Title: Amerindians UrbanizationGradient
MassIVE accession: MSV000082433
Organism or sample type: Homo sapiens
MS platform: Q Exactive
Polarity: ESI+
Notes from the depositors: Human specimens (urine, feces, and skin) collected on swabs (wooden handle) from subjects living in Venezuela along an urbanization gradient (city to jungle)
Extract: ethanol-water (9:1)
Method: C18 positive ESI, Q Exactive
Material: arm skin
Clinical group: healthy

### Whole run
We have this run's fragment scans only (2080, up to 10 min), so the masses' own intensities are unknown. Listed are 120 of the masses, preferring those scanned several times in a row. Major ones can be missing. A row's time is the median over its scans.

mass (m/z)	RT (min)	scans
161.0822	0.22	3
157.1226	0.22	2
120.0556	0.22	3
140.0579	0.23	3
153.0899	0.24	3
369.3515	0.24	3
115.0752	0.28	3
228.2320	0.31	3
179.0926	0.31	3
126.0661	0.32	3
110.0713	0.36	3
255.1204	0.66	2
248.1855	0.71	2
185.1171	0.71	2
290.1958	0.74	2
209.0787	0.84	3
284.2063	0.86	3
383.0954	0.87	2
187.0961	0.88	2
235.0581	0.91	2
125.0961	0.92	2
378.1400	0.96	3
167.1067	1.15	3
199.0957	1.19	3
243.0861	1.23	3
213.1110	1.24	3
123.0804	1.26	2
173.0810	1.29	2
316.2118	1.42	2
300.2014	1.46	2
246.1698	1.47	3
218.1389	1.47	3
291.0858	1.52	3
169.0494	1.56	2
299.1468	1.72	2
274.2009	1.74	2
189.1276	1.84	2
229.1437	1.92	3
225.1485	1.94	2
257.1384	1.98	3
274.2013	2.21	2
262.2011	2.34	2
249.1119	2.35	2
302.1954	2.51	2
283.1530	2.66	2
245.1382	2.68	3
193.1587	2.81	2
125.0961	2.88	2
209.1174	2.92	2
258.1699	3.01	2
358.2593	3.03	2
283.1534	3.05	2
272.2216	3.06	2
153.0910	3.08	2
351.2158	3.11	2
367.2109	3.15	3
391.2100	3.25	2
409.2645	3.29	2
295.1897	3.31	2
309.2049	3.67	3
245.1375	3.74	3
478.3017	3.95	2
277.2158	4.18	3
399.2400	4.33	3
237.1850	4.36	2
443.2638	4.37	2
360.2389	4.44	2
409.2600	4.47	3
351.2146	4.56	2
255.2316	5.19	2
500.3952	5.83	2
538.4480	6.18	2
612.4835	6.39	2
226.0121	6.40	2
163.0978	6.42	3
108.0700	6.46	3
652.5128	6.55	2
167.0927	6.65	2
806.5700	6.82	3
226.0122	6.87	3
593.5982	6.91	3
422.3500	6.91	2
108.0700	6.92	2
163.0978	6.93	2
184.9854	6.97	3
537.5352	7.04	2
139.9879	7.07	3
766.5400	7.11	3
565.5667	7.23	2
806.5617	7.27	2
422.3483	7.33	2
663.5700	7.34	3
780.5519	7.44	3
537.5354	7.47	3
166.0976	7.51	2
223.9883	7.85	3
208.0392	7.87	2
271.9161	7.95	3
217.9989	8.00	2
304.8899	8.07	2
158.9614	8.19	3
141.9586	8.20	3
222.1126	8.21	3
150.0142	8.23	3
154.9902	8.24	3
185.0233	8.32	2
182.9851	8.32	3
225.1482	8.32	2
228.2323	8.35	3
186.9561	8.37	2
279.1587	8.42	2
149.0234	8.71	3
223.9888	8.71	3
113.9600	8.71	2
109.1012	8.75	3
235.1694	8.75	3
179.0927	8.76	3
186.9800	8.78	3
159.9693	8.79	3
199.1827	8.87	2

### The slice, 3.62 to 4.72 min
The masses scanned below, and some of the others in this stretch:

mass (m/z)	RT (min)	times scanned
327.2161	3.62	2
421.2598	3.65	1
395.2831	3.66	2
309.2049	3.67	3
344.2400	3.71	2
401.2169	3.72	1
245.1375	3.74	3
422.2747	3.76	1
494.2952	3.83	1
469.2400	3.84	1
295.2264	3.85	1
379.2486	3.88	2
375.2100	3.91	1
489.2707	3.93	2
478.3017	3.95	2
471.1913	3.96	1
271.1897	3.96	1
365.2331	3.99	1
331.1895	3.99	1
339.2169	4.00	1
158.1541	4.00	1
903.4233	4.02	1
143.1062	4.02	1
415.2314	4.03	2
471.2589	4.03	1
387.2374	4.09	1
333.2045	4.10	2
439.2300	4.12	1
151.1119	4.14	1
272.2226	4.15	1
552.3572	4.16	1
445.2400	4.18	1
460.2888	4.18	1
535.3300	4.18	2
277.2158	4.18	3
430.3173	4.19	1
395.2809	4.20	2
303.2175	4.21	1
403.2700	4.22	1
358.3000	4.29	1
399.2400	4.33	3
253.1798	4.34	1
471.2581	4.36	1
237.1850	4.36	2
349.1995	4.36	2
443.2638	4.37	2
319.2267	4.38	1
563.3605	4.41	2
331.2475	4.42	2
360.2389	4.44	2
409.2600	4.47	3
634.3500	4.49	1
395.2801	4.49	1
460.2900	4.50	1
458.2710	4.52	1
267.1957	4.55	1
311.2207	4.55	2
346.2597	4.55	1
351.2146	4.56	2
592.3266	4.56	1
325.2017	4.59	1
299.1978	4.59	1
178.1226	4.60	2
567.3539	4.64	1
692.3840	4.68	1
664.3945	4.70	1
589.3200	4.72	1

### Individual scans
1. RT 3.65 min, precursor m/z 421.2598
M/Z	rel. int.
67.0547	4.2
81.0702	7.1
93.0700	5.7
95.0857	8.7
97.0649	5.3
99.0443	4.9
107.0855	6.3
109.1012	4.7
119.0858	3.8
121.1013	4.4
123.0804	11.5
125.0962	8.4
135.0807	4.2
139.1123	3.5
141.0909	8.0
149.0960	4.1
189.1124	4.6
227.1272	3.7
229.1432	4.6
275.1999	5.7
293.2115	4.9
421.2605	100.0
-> Best ion formula, uncertain: C24H37O6+. This ion alone may not settle the call.

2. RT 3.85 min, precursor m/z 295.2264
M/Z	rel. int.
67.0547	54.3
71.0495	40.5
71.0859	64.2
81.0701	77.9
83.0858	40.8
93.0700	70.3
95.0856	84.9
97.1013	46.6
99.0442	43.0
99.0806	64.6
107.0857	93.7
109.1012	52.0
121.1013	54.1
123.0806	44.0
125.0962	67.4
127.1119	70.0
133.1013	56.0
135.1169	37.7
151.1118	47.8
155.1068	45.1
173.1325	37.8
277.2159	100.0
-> Losses from the precursor: H2O to 277.2159. Assigned product ions: 277.2159 C18H29O2+, 107.0857 C8H11+. C18H31O3+; most likely C18H30O3 as [M+H]+. No structure assigned. Likely class: Fatty Acyls.

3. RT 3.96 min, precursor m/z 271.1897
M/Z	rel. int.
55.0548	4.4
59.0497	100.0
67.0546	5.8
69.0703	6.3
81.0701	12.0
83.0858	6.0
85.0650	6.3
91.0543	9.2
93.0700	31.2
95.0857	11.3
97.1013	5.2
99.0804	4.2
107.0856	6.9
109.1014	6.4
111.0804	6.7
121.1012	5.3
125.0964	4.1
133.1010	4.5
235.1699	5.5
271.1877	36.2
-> C15H27O4+; most likely C15H26O4 as [M+H]+. No structure assigned.

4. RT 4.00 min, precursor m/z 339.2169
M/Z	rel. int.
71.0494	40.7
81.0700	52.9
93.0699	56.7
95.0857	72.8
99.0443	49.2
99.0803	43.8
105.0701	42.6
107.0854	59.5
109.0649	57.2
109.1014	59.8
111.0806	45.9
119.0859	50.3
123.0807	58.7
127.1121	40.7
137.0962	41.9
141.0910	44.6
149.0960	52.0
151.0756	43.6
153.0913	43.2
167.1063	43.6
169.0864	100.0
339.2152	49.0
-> Fragment formulas: 169.0864 C9H13O3+, 95.0857 C7H11+. Ion formula C19H31O5+; adduct and structure open.

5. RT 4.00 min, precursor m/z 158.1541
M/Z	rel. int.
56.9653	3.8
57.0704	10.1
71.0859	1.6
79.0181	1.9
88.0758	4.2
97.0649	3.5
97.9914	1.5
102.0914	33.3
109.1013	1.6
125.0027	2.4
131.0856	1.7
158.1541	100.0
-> C9H20NO+; most likely C9H19NO as [M+H]+. No structure assigned.

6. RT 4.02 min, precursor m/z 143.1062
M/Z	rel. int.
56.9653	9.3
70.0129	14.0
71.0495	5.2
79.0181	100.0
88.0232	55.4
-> C8H15O2+; most likely C8H14O2 as [M+H]+. No structure assigned. Some main peaks are unassigned, so the spectrum may be mixed.

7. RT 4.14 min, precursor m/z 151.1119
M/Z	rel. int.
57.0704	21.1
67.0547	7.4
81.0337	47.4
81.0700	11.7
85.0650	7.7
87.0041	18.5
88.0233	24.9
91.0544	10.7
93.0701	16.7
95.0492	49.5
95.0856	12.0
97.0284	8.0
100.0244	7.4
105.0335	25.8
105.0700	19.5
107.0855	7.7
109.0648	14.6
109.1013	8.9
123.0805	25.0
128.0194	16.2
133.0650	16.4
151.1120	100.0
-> Fragments: 95.0492 C6H7O+, 81.0337 C5H5O+. Ion formula C10H15O+; adduct and structure open.

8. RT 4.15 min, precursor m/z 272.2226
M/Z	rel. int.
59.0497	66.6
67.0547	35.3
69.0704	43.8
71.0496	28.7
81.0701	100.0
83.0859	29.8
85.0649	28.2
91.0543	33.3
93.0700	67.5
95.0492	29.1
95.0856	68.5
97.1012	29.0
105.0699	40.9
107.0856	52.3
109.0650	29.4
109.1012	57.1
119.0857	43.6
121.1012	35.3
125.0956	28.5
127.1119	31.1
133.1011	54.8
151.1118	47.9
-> C15H30NO3+; most likely C15H26O3 as [M+NH4]+. No structure assigned.

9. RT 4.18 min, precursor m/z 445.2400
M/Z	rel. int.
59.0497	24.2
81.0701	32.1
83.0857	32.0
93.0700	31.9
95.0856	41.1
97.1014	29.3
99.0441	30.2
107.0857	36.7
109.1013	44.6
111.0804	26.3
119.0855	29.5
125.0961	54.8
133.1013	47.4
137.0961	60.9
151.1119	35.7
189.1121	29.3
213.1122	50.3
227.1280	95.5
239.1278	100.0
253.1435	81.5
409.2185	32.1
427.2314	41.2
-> Ion formula C22H37O9+; adduct and structure open.

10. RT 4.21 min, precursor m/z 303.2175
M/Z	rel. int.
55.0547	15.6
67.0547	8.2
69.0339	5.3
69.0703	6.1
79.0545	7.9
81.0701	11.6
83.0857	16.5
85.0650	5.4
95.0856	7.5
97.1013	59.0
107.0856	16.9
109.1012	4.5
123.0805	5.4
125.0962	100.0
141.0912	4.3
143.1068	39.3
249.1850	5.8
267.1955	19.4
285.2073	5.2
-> C16H31O5+; most likely C16H30O5 as [M+H]+. No structure assigned.
Candidates for C16H30O5 [M+H]+, with the chance of each: 8-(8-hydroxyoctanoyloxy)octanoic acid, O=C(O)CCCCCCCOC(=O)CCCCCCCO 0.10; not listed 0.90

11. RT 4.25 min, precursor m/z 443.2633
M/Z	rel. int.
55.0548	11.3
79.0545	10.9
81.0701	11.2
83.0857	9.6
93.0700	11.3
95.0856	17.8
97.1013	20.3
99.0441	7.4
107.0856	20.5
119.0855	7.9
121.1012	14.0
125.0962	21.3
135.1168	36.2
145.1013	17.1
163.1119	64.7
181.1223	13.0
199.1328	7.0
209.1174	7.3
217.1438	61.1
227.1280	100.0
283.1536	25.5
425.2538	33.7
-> Peaks explained: 227.1280 C12H19O4+, 217.1438 C11H21O4+, 163.1119 C11H15O+, 135.1168 C10H15+. Ion formula C23H39O8+; adduct and structure open.

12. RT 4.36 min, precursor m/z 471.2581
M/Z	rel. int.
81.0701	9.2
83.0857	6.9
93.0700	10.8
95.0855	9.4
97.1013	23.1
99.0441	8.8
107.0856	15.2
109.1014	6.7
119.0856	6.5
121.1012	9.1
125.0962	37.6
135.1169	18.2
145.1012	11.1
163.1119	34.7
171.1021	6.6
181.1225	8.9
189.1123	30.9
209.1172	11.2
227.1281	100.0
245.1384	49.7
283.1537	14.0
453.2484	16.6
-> Best ion formula, uncertain: C24H39O9+.

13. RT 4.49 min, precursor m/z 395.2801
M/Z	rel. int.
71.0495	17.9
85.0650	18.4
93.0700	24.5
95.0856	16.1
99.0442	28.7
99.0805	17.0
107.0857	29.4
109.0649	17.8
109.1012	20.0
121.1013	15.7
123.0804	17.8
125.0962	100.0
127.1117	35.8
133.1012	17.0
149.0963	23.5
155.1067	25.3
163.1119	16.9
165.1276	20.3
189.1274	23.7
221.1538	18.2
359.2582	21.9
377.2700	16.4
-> Ion formula C23H39O5+; adduct and structure open. This ion alone may not settle the call.

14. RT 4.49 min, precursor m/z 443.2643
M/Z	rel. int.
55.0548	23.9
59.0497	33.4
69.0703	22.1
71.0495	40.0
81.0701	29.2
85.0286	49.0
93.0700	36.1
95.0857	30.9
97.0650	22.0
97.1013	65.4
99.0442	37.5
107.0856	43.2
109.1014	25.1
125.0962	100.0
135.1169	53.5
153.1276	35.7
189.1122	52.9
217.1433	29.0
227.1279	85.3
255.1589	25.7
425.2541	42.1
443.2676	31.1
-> Ion formula C23H39O8+; adduct and structure open. Possibly formed in the source.

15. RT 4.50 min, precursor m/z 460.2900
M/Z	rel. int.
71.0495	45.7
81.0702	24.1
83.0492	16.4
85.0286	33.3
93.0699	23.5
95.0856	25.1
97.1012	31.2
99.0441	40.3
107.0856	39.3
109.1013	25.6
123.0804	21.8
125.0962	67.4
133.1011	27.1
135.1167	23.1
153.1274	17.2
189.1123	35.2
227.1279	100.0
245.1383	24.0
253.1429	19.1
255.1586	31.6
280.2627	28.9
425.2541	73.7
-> Best ion formula, uncertain: C23H42NO8+.

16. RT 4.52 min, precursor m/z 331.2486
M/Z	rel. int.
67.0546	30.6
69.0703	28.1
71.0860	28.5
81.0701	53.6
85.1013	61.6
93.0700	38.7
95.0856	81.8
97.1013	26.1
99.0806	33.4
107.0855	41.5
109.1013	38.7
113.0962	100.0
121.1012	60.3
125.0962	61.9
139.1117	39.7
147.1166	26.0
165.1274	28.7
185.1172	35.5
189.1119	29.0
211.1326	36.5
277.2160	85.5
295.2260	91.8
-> Peaks explained: 295.2260 C18H31O3+, 113.0962 C7H13O+. C18H35O5+; most likely C18H34O5 as [M+H]+. No structure assigned.

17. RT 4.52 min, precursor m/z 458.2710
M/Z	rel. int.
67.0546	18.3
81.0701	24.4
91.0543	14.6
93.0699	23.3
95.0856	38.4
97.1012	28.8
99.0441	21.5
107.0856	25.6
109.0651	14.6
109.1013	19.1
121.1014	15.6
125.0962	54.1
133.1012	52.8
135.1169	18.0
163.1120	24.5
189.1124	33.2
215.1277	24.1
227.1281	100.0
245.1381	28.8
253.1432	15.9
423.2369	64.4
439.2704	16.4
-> Low-mass fragments fit 163.1120 C11H15O+, 107.0856 C8H11+, 97.1012 C7H13+, 95.0856 C7H11+, 81.0701 C6H9+. No confident formula. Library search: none.

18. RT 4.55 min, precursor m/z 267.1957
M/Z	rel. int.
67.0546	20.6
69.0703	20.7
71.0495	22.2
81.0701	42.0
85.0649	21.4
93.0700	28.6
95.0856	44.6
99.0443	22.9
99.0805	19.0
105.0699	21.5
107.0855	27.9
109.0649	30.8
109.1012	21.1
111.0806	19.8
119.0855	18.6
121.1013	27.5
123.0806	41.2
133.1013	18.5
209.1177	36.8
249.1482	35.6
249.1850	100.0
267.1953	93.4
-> Fragments: 249.1850 C16H25O2+, 95.0856 C7H11+, 81.0701 C6H9+. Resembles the [M+H-H2O]+ spectrum of FA 18:3;O2 (m/z 293.2111); the precursor differs by -C2H2. 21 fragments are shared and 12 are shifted. Ion formula C16H27O3+. Treat the relationship as a lead only.

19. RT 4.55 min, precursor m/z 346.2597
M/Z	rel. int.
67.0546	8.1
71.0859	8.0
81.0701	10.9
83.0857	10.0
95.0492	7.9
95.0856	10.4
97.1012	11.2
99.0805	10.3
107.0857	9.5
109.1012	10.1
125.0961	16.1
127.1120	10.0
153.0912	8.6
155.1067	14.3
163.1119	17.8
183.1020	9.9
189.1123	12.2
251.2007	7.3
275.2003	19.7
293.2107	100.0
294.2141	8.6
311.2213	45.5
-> Assigned ions: 311.2213 C18H31O4+, 293.2107 C18H29O3+. C18H36NO5+; most likely C18H32O5 as [M+NH4]+. No structure assigned. Likely class: Fatty Acyls.

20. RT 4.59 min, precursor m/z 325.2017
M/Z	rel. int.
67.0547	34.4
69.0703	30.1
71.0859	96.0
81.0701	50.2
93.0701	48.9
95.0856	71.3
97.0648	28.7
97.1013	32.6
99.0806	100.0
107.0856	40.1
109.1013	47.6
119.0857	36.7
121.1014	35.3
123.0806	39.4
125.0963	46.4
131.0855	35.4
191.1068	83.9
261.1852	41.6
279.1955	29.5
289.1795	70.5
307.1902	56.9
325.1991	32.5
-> Assigned product ions: 307.1902 C18H27O4+, 289.1795 C18H25O3+, 191.1068 C12H15O2+, 95.0856 C7H11+. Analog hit: FA 18:2;O3 | [M+H-2H2O]+ | delta +31.9898 | +O2. 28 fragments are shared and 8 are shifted. That gives C18H29O5+. The link is tentative.

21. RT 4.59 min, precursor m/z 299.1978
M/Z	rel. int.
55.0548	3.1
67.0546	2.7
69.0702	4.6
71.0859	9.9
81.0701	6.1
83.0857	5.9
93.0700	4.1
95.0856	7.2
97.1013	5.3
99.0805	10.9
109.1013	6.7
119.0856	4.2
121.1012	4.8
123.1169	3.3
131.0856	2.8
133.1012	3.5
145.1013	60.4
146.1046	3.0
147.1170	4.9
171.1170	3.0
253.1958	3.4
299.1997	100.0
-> Ion formula C18H28NaO2+; adduct and structure open. This ion alone may not settle the call.

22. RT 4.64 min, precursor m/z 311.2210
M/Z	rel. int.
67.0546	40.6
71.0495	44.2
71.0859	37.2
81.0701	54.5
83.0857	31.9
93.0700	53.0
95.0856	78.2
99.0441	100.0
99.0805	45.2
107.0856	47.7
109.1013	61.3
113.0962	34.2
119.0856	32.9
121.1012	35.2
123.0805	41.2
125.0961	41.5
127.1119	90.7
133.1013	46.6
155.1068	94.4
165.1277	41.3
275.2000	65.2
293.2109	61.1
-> Ion formula C18H31O4+; adduct and structure open.

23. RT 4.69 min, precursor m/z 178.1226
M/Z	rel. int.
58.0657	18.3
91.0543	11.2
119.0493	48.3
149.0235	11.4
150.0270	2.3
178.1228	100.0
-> Ion formula C11H16NO+; adduct and structure open.
Candidates for C11H16NO [M]+, with the chance of each: (3-formylphenyl)methyl-trimethylazanium, C[N+](C)(C)Cc1cccc(C=O)c1 0.30; (2-formylphenyl)methyl-trimethylazanium, C[N+](C)(C)Cc1ccccc1C=O 0.27; trimethyl(phenacyl)azanium, C[N+](C)(C)CC(=O)c1ccccc1 0.16; (4-formylphenyl)methyl-trimethylazanium, C[N+](C)(C)Cc1ccc(C=O)cc1 0.04; not listed 0.23

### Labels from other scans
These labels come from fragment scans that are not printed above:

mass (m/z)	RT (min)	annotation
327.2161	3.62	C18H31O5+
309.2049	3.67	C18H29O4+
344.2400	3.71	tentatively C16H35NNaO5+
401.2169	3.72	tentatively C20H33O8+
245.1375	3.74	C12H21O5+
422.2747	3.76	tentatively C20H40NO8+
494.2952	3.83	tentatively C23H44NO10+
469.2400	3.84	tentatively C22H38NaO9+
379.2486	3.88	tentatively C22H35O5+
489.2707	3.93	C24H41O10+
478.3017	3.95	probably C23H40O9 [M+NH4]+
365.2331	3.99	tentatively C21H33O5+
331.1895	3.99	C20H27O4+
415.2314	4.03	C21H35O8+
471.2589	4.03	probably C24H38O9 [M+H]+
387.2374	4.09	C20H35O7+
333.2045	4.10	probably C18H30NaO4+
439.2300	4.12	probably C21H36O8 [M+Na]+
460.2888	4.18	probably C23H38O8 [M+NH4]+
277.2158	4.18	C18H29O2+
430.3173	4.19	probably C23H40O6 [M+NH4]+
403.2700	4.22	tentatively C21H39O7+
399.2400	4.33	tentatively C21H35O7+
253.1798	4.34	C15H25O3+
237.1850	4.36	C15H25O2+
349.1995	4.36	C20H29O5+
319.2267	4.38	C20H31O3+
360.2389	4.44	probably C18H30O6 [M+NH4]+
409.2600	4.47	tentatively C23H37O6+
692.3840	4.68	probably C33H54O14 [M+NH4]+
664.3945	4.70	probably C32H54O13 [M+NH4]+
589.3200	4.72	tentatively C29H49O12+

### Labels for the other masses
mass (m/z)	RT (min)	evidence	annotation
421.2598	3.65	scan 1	tentatively C24H37O6+
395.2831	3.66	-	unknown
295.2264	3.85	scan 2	probably C18H30O3 [M+H]+
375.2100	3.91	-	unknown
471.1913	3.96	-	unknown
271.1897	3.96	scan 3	probably C15H26O4 [M+H]+
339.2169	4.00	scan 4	C19H31O5+
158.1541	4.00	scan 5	probably C9H19NO [M+H]+
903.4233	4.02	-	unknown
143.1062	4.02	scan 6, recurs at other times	probably C8H14O2 [M+H]+ (the spectrum may be mixed) (perhaps background, or a peak's tail)
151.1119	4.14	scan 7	C10H15O+
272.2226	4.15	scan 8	probably C15H26O3 [M+NH4]+
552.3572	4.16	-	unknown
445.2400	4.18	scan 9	C22H37O9+
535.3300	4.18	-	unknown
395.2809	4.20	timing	probably [M+H-H2O]+ of the molecule that gives 430.3173 (C23H40O6)
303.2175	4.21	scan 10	probably C16H30O5 [M+H]+
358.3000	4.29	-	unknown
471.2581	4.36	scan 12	tentatively C24H39O9+
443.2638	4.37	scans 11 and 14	C23H39O8+
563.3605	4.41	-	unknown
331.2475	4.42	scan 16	probably C18H34O5 [M+H]+
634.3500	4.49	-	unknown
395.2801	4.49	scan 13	probably C23H39O5+
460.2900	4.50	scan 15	tentatively C23H42NO8+
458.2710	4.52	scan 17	unknown
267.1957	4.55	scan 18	C16H27O3+
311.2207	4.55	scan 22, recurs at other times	C18H31O4+ (perhaps background, or a peak's tail)
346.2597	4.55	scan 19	probably C18H32O5 [M+NH4]+
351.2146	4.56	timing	probably [M+Na]+ of the molecule that gives 346.2597 (C18H32O5)
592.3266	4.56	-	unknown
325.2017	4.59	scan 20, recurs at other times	C18H29O5+ (perhaps background, or a peak's tail)
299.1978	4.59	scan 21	probably C18H28NaO2+
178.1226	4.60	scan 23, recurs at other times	C11H16NO+ (perhaps background, or a peak's tail)
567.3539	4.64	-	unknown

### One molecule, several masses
- At 4.19 min, 2 masses probably come from one molecule, C23H40O6: 430.3173 [M+NH4]+ and 395.2809 [M+H-H2O]+.
- At 4.55 min, 2 masses probably come from one molecule, C18H32O5: 346.2597 [M+NH4]+ and 351.2146 [M+Na]+.